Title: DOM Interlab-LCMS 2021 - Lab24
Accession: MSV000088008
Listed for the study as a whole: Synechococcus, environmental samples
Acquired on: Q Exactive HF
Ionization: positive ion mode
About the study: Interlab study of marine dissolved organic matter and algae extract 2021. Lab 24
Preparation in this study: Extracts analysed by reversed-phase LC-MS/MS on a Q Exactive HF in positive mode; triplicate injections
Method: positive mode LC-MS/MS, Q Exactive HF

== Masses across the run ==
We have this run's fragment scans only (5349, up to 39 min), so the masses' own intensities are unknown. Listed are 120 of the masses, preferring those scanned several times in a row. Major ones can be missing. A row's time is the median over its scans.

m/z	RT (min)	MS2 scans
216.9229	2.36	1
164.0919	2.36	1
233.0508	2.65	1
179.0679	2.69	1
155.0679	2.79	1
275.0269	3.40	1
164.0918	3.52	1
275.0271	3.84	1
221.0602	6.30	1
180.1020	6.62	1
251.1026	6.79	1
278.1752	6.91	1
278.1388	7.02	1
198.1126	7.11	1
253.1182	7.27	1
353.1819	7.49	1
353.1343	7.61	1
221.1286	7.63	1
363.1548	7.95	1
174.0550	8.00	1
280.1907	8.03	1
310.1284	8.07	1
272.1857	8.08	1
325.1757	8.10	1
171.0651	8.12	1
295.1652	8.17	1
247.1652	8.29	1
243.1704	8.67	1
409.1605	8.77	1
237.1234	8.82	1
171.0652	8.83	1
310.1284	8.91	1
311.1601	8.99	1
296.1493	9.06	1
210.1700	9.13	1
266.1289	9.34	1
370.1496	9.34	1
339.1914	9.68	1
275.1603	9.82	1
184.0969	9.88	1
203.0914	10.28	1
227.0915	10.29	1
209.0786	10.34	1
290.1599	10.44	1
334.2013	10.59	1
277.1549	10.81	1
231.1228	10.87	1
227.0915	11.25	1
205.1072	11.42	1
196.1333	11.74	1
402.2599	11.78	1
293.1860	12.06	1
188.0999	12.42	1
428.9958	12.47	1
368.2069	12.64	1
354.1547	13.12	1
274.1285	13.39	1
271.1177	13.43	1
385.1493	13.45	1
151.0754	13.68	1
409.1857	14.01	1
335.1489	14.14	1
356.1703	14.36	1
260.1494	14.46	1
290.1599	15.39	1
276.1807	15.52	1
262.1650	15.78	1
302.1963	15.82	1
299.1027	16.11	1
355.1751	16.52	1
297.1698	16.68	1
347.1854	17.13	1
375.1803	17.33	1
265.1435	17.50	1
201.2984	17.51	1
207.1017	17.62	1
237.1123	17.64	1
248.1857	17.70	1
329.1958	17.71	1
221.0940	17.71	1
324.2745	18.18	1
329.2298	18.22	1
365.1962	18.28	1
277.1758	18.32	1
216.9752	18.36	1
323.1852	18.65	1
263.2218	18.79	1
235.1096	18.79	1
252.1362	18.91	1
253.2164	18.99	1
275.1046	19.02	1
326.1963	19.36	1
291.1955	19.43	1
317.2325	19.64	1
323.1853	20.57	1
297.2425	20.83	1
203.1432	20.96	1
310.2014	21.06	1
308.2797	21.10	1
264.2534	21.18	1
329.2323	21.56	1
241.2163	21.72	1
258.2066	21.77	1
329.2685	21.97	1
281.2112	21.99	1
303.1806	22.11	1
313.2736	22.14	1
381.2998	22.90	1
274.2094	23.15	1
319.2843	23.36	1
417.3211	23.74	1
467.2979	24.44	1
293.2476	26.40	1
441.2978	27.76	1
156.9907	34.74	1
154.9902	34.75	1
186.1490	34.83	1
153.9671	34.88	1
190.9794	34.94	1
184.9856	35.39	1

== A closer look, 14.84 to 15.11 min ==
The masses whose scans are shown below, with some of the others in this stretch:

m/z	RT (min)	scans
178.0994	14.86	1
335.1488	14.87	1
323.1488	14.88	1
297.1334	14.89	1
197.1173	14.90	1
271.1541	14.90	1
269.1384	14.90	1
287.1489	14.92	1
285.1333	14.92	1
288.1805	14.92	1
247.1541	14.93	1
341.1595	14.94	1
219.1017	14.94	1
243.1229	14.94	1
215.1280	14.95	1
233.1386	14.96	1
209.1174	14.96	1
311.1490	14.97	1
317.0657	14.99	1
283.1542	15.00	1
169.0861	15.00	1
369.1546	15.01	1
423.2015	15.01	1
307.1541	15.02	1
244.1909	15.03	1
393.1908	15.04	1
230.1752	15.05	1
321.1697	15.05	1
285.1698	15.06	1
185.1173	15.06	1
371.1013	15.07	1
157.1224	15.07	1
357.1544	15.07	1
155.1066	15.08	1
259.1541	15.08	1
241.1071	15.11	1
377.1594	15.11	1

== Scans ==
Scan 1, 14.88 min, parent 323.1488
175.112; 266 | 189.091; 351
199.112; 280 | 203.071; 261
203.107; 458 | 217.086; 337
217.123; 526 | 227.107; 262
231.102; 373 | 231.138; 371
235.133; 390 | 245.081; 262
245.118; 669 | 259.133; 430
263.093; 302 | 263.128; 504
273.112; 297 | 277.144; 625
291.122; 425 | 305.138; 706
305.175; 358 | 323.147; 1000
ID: Ion formula C17H23O6+; adduct and structure open.
Assigned peaks:
- 175.112 C12H15O+
- 189.091 C12H13O2+
- 199.112 C14H15O+
- 203.071 C12H11O3+
- 203.107 C13H15O2+
- 217.086 C13H13O3+
- 217.123 C14H17O2+
- 227.107 C15H15O2+
- 231.102 C14H15O3+
- 231.138 C15H19O2+
- 235.133 C14H19O3+
- 245.081 C14H13O4+
- 245.118 C15H17O3+
- 259.133 C16H19O3+
- 263.128 C15H19O4+
- 273.112 C16H17O4+
- 277.144 C16H21O4+
- 305.138 C17H21O5+
- 323.147 C17H23O6+ (precursor)

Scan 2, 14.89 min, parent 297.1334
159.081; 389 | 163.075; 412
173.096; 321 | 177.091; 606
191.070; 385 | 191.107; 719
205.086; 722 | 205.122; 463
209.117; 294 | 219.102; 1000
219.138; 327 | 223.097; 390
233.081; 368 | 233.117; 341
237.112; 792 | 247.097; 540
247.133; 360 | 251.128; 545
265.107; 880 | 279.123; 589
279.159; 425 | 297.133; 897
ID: Likely formula C15H20O6 ([M+H]+, ion C15H21O6+).
Assigned peaks:
- 159.081 C11H11O+
- 163.075 C10H11O2+
- 173.096 C12H13O+
- 177.091 C11H13O2+
- 191.070 C11H11O3+
- 191.107 C12H15O2+
- 205.086 C12H13O3+
- 205.122 C13H17O2+
- 209.117 C12H17O3+
- 219.102 C13H15O3+
- 219.138 C14H19O2+
- 223.097 C12H15O4+
- 233.081 C13H13O4+
- 233.117 C14H17O3+
- 237.112 C13H17O4+
- 247.097 C14H15O4+
- 251.128 C14H19O4+
- 265.107 C14H17O5+
- 279.123 C15H19O5+
- 297.133 C15H21O6+ (precursor)

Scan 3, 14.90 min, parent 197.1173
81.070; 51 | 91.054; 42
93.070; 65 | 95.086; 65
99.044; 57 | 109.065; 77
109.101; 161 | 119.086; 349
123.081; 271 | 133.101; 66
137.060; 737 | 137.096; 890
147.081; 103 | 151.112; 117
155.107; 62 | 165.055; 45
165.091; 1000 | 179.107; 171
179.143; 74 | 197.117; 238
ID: Level 3: related to the [M+H]+ ion of Methyl jasmonate, CCC=CCC1C(=O)CCC1CC(=O)OC, with -C2H4 (-28.0313 Da). 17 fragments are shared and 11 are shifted. Formula C11H16O3, [M+H]+. The scaffold is a hypothesis.
Assigned peaks:
- 81.070 C6H9+
- 91.054 C7H7+
- 93.070 C7H9+
- 95.086 C7H11+
- 109.065 C7H9O+
- 109.101 C8H13+
- 119.086 C9H11+
- 123.081 C8H11O+
- 133.101 C10H13+
- 137.060 C8H9O2+
- 137.096 C9H13O+
- 147.081 C10H11O+
- 151.112 C10H15O+
- 165.091 C10H13O2+
- 179.107 C11H15O2+
- 197.117 C11H17O3+ (precursor)

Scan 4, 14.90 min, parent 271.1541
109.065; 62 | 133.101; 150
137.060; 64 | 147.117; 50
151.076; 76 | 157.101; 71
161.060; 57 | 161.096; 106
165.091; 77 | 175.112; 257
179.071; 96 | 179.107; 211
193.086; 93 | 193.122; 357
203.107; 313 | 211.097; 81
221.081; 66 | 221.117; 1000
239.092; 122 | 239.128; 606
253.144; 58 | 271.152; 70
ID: Ion formula C14H23O5+; adduct and structure open.
Assigned peaks:
- 109.065 C7H9O+
- 133.101 C10H13+
- 137.060 C8H9O2+
- 147.117 C11H15+
- 151.076 C9H11O2+
- 157.101 C12H13+
- 161.096 C11H13O+
- 165.091 C10H13O2+
- 175.112 C12H15O+
- 179.107 C11H15O2+
- 193.086 C11H13O3+
- 193.122 C12H17O2+
- 203.107 C13H15O2+
- 211.097 C11H15O4+
- 221.117 C13H17O3+
- 239.128 C13H19O4+
- 253.144 C14H21O4+
- 271.152 C14H23O5+ (precursor)

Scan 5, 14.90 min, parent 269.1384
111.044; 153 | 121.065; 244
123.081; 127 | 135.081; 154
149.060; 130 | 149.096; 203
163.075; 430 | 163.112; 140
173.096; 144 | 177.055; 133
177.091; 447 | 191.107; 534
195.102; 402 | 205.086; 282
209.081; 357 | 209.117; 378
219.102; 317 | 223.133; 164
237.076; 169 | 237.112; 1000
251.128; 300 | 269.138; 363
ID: Ion formula C14H21O5+; adduct and structure open.
Assigned peaks:
- 111.044 C6H7O2+
- 121.065 C8H9O+
- 123.081 C8H11O+
- 135.081 C9H11O+
- 149.060 C9H9O2+
- 149.096 C10H13O+
- 163.075 C10H11O2+
- 163.112 C11H15O+
- 173.096 C12H13O+
- 177.091 C11H13O2+
- 191.107 C12H15O2+
- 195.102 C11H15O3+
- 205.086 C12H13O3+
- 209.081 C11H13O4+
- 209.117 C12H17O3+
- 219.102 C13H15O3+
- 223.133 C13H19O3+
- 237.112 C13H17O4+
- 251.128 C14H19O4+
- 269.138 C14H21O5+ (precursor)

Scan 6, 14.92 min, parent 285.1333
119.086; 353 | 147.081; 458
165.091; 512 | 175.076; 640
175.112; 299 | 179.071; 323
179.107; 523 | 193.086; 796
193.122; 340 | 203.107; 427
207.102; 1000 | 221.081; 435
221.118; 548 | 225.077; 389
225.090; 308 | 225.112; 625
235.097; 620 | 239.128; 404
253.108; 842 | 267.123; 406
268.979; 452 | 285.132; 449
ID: Likely formula C14H20O6 ([M+H]+, ion C14H21O6+).
Assigned peaks:
- 119.086 C9H11+
- 147.081 C10H11O+
- 165.091 C10H13O2+
- 175.076 C11H11O2+
- 175.112 C12H15O+
- 179.071 C10H11O3+
- 179.107 C11H15O2+
- 193.086 C11H13O3+
- 193.122 C12H17O2+
- 203.107 C13H15O2+
- 207.102 C12H15O3+
- 221.081 C12H13O4+
- 221.118 C13H17O3+
- 225.112 C12H17O4+
- 235.097 C13H15O4+
- 239.128 C13H19O4+
- 253.108 C13H17O5+
- 267.123 C14H19O5+
- 285.132 C14H21O6+ (precursor)

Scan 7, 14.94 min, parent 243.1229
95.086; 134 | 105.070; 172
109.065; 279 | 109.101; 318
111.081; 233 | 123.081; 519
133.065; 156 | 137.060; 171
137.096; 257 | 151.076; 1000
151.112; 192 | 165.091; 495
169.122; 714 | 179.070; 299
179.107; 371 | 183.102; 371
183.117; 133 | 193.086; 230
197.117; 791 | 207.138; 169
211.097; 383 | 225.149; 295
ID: Likely formula C12H18O5 ([M+H]+, ion C12H19O5+).
Assigned peaks:
- 95.086 C7H11+
- 105.070 C8H9+
- 109.065 C7H9O+
- 109.101 C8H13+
- 111.081 C7H11O+
- 123.081 C8H11O+
- 133.065 C9H9O+
- 137.060 C8H9O2+
- 137.096 C9H13O+
- 151.076 C9H11O2+
- 151.112 C10H15O+
- 165.091 C10H13O2+
- 169.122 C10H17O2+
- 179.070 C10H11O3+
- 179.107 C11H15O2+
- 183.102 C10H15O3+
- 193.086 C11H13O3+
- 197.117 C11H17O3+
- 211.097 C11H15O4+

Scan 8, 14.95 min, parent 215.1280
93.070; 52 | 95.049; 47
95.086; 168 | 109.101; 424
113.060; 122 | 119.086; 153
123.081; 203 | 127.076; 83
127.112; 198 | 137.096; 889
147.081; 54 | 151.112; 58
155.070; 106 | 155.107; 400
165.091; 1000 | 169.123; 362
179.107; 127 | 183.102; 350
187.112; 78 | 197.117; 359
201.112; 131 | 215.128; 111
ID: Likely formula C11H18O4 ([M+H]+, ion C11H19O4+).
Assigned peaks:
- 93.070 C7H9+
- 95.049 C6H7O+
- 95.086 C7H11+
- 109.101 C8H13+
- 113.060 C6H9O2+
- 119.086 C9H11+
- 123.081 C8H11O+
- 127.076 C7H11O2+
- 127.112 C8H15O+
- 137.096 C9H13O+
- 147.081 C10H11O+
- 151.112 C10H15O+
- 155.070 C8H11O3+
- 155.107 C9H15O2+
- 165.091 C10H13O2+
- 169.123 C10H17O2+
- 179.107 C11H15O2+
- 183.102 C10H15O3+
- 197.117 C11H17O3+
- 201.112 C10H17O4+
- 215.128 C11H19O4+ (precursor)

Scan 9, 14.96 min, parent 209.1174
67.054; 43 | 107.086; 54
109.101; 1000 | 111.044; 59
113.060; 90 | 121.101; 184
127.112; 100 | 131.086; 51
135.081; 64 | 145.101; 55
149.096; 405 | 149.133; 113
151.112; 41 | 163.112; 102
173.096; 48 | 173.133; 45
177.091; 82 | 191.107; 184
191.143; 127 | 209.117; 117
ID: Ion formula C12H17O3+; adduct and structure open.
Assigned peaks:
- 67.054 C5H7+
- 107.086 C8H11+
- 109.101 C8H13+
- 111.044 C6H7O2+
- 113.060 C6H9O2+
- 121.101 C9H13+
- 127.112 C8H15O+
- 131.086 C10H11+
- 135.081 C9H11O+
- 145.101 C11H13+
- 149.096 C10H13O+
- 151.112 C10H15O+
- 163.112 C11H15O+
- 173.096 C12H13O+
- 177.091 C11H13O2+
- 191.107 C12H15O2+
- 209.117 C12H17O3+ (precursor)

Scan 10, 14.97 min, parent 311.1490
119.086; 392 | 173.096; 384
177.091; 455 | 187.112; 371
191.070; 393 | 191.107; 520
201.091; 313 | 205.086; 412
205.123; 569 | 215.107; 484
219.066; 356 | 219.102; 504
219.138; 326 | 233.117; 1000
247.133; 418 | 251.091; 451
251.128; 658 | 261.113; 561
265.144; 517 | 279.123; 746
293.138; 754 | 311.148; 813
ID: Likely formula C16H22O6 ([M+H]+, ion C16H23O6+).
Assigned peaks:
- 119.086 C9H11+
- 173.096 C12H13O+
- 177.091 C11H13O2+
- 187.112 C13H15O+
- 191.070 C11H11O3+
- 191.107 C12H15O2+
- 201.091 C13H13O2+
- 205.086 C12H13O3+
- 205.123 C13H17O2+
- 215.107 C14H15O2+
- 219.102 C13H15O3+
- 219.138 C14H19O2+
- 233.117 C14H17O3+
- 247.133 C15H19O3+
- 251.091 C13H15O5+
- 251.128 C14H19O4+
- 261.113 C15H17O4+
- 265.144 C15H21O4+
- 279.123 C15H19O5+
- 293.138 C16H21O5+
- 311.148 C16H23O6+ (precursor)

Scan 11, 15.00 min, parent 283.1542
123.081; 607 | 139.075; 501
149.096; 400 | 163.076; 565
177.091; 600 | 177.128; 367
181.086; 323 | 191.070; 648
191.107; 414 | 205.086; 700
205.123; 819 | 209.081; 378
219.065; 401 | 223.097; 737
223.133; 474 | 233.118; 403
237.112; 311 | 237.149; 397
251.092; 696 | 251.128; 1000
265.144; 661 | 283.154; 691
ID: Ion formula C15H23O5+; adduct and structure open.
Assigned peaks:
- 123.081 C8H11O+
- 139.075 C8H11O2+
- 149.096 C10H13O+
- 163.076 C10H11O2+
- 177.091 C11H13O2+
- 177.128 C12H17O+
- 181.086 C10H13O3+
- 191.107 C12H15O2+
- 205.086 C12H13O3+
- 205.123 C13H17O2+
- 209.081 C11H13O4+
- 223.097 C12H15O4+
- 223.133 C13H19O3+
- 233.118 C14H17O3+
- 237.112 C13H17O4+
- 237.149 C14H21O3+
- 251.128 C14H19O4+
- 265.144 C15H21O4+
- 283.154 C15H23O5+ (precursor)

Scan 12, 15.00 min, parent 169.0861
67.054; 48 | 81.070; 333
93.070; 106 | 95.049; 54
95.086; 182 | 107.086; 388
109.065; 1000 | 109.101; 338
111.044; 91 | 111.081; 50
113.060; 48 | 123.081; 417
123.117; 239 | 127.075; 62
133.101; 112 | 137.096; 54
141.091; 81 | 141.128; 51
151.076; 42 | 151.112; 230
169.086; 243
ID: Ion formula C9H13O3+; adduct and structure open. Possibly formed in the source.
Assigned peaks:
- 67.054 C5H7+
- 81.070 C6H9+
- 93.070 C7H9+
- 95.049 C6H7O+
- 95.086 C7H11+
- 107.086 C8H11+
- 109.065 C7H9O+
- 111.044 C6H7O2+
- 111.081 C7H11O+
- 113.060 C6H9O2+
- 123.081 C8H11O+
- 127.075 C7H11O2+
- 141.091 C8H13O2+
- 151.076 C9H11O2+
- 169.086 C9H13O3+ (precursor)

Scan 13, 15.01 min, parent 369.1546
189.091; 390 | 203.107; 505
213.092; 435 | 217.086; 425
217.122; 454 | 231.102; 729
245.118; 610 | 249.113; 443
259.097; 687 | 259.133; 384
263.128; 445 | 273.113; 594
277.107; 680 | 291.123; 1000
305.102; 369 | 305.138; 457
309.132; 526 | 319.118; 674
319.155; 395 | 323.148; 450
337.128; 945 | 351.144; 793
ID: Likely formula C18H24O8 ([M+H]+, ion C18H25O8+).
Assigned peaks:
- 189.091 C12H13O2+
- 203.107 C13H15O2+
- 217.086 C13H13O3+
- 217.122 C14H17O2+
- 231.102 C14H15O3+
- 245.118 C15H17O3+
- 249.113 C14H17O4+
- 259.097 C15H15O4+
- 259.133 C16H19O3+
- 263.128 C15H19O4+
- 273.113 C16H17O4+
- 277.107 C15H17O5+
- 291.123 C16H19O5+
- 305.102 C16H17O6+
- 305.138 C17H21O5+
- 319.118 C17H19O6+
- 337.128 C17H21O7+
- 351.144 C18H23O7+

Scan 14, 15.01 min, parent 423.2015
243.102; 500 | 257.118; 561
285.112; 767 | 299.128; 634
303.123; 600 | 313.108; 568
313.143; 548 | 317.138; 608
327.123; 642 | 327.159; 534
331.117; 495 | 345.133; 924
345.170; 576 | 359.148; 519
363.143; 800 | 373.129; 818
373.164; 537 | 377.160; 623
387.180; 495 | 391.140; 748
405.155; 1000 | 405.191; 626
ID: Likely formula C22H30O8 ([M+H]+, ion C22H31O8+).
Assigned peaks:
- 243.102 C15H15O3+
- 257.118 C16H17O3+
- 303.123 C17H19O5+
- 313.143 C19H21O4+
- 317.138 C18H21O5+
- 327.123 C19H19O5+
- 327.159 C20H23O4+
- 345.133 C19H21O6+
- 345.170 C20H25O5+
- 373.164 C21H25O6+
- 377.160 C20H25O7+
- 387.180 C22H27O6+
- 405.191 C22H29O7+

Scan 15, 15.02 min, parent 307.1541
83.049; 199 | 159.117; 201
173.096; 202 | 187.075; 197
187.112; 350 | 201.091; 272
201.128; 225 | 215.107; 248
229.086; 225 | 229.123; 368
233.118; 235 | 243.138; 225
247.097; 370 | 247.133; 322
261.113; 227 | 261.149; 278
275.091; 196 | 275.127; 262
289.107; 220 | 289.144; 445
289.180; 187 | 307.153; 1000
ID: Ion formula C17H23O5+; adduct and structure open.
Assigned peaks:
- 83.049 C5H7O+
- 159.117 C12H15+
- 173.096 C12H13O+
- 187.075 C12H11O2+
- 187.112 C13H15O+
- 201.091 C13H13O2+
- 201.128 C14H17O+
- 215.107 C14H15O2+
- 229.086 C14H13O3+
- 229.123 C15H17O2+
- 233.118 C14H17O3+
- 243.138 C16H19O2+
- 247.097 C14H15O4+
- 247.133 C15H19O3+
- 261.113 C15H17O4+
- 261.149 C16H21O3+
- 275.127 C16H19O4+
- 289.144 C17H21O4+
- 307.153 C17H23O5+ (precursor)

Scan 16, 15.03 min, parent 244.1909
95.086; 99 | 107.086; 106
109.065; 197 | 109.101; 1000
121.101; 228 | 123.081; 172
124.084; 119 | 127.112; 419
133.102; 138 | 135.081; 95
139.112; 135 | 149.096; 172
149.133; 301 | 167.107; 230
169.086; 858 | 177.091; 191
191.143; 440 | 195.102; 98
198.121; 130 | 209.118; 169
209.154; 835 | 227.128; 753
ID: Likely formula C13H22O3 ([M+NH4]+, ion C13H26NO3+).
Assigned peaks:
- 95.086 C7H11+
- 107.086 C8H11+
- 109.065 C7H9O+
- 109.101 C8H13+
- 121.101 C9H13+
- 123.081 C8H11O+
- 127.112 C8H15O+
- 133.102 C10H13+
- 139.112 C9H15O+
- 149.096 C10H13O+
- 149.133 C11H17+
- 167.107 C10H15O2+
- 191.143 C13H19O+
- 209.154 C13H21O2+

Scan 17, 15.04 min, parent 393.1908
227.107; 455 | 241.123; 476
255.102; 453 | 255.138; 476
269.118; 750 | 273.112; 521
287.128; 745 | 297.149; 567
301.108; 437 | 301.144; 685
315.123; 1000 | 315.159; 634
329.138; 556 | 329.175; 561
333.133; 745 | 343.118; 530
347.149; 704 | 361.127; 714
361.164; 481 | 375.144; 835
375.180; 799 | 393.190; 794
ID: Ion formula C21H29O7+; adduct and structure open.
Assigned peaks:
- 227.107 C15H15O2+
- 241.123 C16H17O2+
- 255.138 C17H19O2+
- 273.112 C16H17O4+
- 287.128 C17H19O4+
- 297.149 C19H21O3+
- 301.144 C18H21O4+
- 315.123 C18H19O5+
- 315.159 C19H23O4+
- 329.138 C19H21O5+
- 329.175 C20H25O4+
- 347.149 C19H23O6+
- 375.180 C21H27O6+
- 393.190 C21H29O7+ (precursor)

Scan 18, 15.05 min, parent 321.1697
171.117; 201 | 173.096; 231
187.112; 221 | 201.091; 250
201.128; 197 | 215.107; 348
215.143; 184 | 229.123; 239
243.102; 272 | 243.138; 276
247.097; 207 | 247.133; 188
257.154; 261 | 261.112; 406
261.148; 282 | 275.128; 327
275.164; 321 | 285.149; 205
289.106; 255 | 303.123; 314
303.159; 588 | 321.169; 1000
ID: Ion formula C18H25O5+; adduct and structure open.
Assigned peaks:
- 171.117 C13H15+
- 173.096 C12H13O+
- 187.112 C13H15O+
- 201.091 C13H13O2+
- 201.128 C14H17O+
- 215.107 C14H15O2+
- 215.143 C15H19O+
- 229.123 C15H17O2+
- 243.102 C15H15O3+
- 243.138 C16H19O2+
- 247.097 C14H15O4+
- 247.133 C15H19O3+
- 257.154 C17H21O2+
- 261.112 C15H17O4+
- 261.148 C16H21O3+
- 275.128 C16H19O4+
- 275.164 C17H23O3+
- 285.149 C18H21O3+
- 303.159 C18H23O4+
- 321.169 C18H25O5+ (precursor)

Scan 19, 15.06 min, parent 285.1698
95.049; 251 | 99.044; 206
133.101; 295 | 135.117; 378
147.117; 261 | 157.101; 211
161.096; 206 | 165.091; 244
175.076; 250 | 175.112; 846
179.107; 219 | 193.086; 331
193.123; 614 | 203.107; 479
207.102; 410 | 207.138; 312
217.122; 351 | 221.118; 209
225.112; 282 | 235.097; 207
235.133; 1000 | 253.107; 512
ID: Likely formula C15H24O5 ([M+H]+, ion C15H25O5+).
Assigned peaks:
- 95.049 C6H7O+
- 99.044 C5H7O2+
- 133.101 C10H13+
- 135.117 C10H15+
- 147.117 C11H15+
- 157.101 C12H13+
- 165.091 C10H13O2+
- 175.112 C12H15O+
- 179.107 C11H15O2+
- 193.123 C12H17O2+
- 203.107 C13H15O2+
- 207.102 C12H15O3+
- 207.138 C13H19O2+
- 217.122 C14H17O2+
- 221.118 C13H17O3+
- 225.112 C12H17O4+
- 235.133 C14H19O3+

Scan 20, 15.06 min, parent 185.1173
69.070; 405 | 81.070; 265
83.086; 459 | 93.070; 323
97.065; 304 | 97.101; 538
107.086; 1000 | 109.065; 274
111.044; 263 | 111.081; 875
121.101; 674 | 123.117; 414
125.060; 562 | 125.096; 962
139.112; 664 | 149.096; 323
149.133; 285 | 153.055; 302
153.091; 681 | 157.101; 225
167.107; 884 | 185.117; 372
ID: Likely formula C10H16O3 ([M+H]+, ion C10H17O3+).
Assigned peaks:
- 69.070 C5H9+
- 81.070 C6H9+
- 83.086 C6H11+
- 93.070 C7H9+
- 97.065 C6H9O+
- 97.101 C7H13+
- 107.086 C8H11+
- 109.065 C7H9O+
- 111.044 C6H7O2+
- 111.081 C7H11O+
- 121.101 C9H13+
- 123.117 C9H15+
- 125.060 C7H9O2+
- 125.096 C8H13O+
- 139.112 C9H15O+
- 149.096 C10H13O+
- 153.091 C9H13O2+
- 167.107 C10H15O2+
- 185.117 C10H17O3+ (precursor)

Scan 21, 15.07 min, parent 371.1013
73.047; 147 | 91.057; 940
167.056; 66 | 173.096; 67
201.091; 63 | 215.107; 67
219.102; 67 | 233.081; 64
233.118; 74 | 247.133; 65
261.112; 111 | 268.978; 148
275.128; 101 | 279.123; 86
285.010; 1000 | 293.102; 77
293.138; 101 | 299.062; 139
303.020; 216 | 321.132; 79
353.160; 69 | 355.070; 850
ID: Reads as siloxane background ion.

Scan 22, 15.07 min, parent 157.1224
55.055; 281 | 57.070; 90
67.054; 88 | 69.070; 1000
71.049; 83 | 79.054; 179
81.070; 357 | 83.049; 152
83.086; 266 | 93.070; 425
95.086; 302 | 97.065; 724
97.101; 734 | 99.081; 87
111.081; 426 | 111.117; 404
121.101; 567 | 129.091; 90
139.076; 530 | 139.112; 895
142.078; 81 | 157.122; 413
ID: Likely formula C9H16O2 ([M+H]+, ion C9H17O2+).
Assigned peaks:
- 55.055 C4H7+
- 57.070 C4H9+
- 67.054 C5H7+
- 69.070 C5H9+
- 71.049 C4H7O+
- 79.054 C6H7+
- 81.070 C6H9+
- 83.049 C5H7O+
- 83.086 C6H11+
- 93.070 C7H9+
- 95.086 C7H11+
- 97.065 C6H9O+
- 97.101 C7H13+
- 99.081 C6H11O+
- 111.081 C7H11O+
- 111.117 C8H15+
- 121.101 C9H13+
- 129.091 C7H13O2+
- 139.112 C9H15O+
- 157.122 C9H17O2+ (precursor)

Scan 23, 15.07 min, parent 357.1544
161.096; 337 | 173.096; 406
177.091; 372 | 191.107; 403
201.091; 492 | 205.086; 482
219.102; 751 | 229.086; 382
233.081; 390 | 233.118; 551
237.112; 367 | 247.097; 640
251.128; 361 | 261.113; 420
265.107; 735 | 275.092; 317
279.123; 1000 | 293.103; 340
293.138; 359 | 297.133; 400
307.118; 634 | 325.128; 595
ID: Likely formula C17H24O8 ([M+H]+, ion C17H25O8+).
Assigned peaks:
- 161.096 C11H13O+
- 173.096 C12H13O+
- 177.091 C11H13O2+
- 191.107 C12H15O2+
- 205.086 C12H13O3+
- 219.102 C13H15O3+
- 229.086 C14H13O3+
- 233.118 C14H17O3+
- 237.112 C13H17O4+
- 247.097 C14H15O4+
- 251.128 C14H19O4+
- 261.113 C15H17O4+
- 265.107 C14H17O5+
- 275.092 C15H15O5+
- 279.123 C15H19O5+
- 293.103 C15H17O6+
- 293.138 C16H21O5+
- 297.133 C15H21O6+
- 307.118 C16H19O6+
- 325.128 C16H21O7+

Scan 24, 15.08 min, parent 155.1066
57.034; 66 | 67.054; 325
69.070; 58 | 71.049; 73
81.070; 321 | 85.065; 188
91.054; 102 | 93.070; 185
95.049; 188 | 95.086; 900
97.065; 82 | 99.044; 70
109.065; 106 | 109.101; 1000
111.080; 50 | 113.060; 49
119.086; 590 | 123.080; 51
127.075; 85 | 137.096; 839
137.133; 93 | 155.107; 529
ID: Likely formula C9H14O2 ([M+H]+, ion C9H15O2+).
Candidates for C9H14O2 [M+H]+, with the chance of each:
- Octahydrocoumarin, trans-(-)-, O=C1CCC2CCCCC2O1 (22%)
- 5-pent-1-enyloxolan-2-one, CCCC=CC1CCC(=O)O1 (18%)
- 5-(3-methylbut-1-enyl)oxolan-2-one, CC(C)C=CC1CCC(=O)O1 (5%)
- 5-(2,2-dimethylcyclopropyl)oxolan-2-one, CC1(C)CC1C1CCC(=O)O1 (3%)
- not listed (52%)
Assigned peaks:
- 57.034 C3H5O+
- 67.054 C5H7+
- 69.070 C5H9+
- 71.049 C4H7O+
- 81.070 C6H9+
- 85.065 C5H9O+
- 91.054 C7H7+
- 93.070 C7H9+
- 95.049 C6H7O+
- 95.086 C7H11+
- 97.065 C6H9O+
- 99.044 C5H7O2+
- 109.065 C7H9O+
- 109.101 C8H13+
- 111.080 C7H11O+
- 113.060 C6H9O2+
- 119.086 C9H11+
- 123.080 C8H11O+
- 127.075 C7H11O2+
- 137.096 C9H13O+
- 155.107 C9H15O2+ (precursor)

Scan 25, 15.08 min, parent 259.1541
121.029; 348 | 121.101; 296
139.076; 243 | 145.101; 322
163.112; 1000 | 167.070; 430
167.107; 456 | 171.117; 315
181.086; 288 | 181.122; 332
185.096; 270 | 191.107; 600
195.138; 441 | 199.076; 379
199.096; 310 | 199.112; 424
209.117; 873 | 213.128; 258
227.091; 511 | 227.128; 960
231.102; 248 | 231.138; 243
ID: Likely formula C13H22O5 ([M+H]+, ion C13H23O5+).
Assigned peaks:
- 121.029 C7H5O2+
- 121.101 C9H13+
- 139.076 C8H11O2+
- 145.101 C11H13+
- 163.112 C11H15O+
- 167.107 C10H15O2+
- 181.086 C10H13O3+
- 181.122 C11H17O2+
- 191.107 C12H15O2+
- 195.138 C12H19O2+
- 199.096 C10H15O4+
- 209.117 C12H17O3+
- 227.128 C12H19O4+

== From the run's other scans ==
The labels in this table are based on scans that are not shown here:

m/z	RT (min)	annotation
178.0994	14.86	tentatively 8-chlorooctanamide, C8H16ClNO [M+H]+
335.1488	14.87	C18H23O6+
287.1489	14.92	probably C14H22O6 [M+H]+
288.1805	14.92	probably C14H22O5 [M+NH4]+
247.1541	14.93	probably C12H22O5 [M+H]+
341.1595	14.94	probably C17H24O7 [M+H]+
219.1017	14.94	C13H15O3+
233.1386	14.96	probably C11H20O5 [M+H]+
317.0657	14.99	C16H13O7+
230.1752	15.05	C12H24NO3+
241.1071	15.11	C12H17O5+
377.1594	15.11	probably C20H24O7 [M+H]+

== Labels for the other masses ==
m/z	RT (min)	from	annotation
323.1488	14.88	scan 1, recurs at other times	C17H23O6+ (perhaps background, or a peak's tail)
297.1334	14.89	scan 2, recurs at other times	probably C15H20O6 [M+H]+ (perhaps background, or a peak's tail)
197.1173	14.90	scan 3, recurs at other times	probably C11H16O3 [M+H]+ (perhaps background, or a peak's tail)
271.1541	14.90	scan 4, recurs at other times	C14H23O5+ (perhaps background, or a peak's tail)
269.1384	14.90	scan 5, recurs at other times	C14H21O5+ (perhaps background, or a peak's tail)
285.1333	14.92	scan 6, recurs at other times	probably C14H20O6 [M+H]+ (perhaps background, or a peak's tail)
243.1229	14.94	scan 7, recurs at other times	probably C12H18O5 [M+H]+ (perhaps background, or a peak's tail)
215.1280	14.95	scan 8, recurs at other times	probably C11H18O4 [M+H]+ (perhaps background, or a peak's tail)
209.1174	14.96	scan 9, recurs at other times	C12H17O3+ (perhaps background, or a peak's tail)
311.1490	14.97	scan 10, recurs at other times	probably C16H22O6 [M+H]+ (perhaps background, or a peak's tail)
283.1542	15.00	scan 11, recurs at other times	C15H23O5+ (perhaps background, or a peak's tail)
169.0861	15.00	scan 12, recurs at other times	C9H13O3+ (perhaps background, or a peak's tail)
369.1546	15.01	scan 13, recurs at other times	probably C18H24O8 [M+H]+ (perhaps background, or a peak's tail)
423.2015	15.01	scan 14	probably C22H30O8 [M+H]+
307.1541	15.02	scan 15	C17H23O5+
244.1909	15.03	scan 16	probably C13H22O3 [M+NH4]+
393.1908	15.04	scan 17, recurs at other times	C21H29O7+ (perhaps background, or a peak's tail)
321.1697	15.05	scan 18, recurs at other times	C18H25O5+ (perhaps background, or a peak's tail)
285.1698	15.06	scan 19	probably C15H24O5 [M+H]+
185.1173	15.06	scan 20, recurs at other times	probably C10H16O3 [M+H]+ (perhaps background, or a peak's tail)
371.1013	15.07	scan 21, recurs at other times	probably a siloxane background ion (perhaps background, or a peak's tail)
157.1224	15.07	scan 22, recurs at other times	probably C9H16O2 [M+H]+ (perhaps background, or a peak's tail)
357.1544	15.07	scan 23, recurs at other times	probably C17H24O8 [M+H]+ (perhaps background, or a peak's tail)
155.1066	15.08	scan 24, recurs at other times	probably C9H14O2 [M+H]+ (perhaps background, or a peak's tail)
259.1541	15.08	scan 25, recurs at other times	probably C13H22O5 [M+H]+ (perhaps background, or a peak's tail)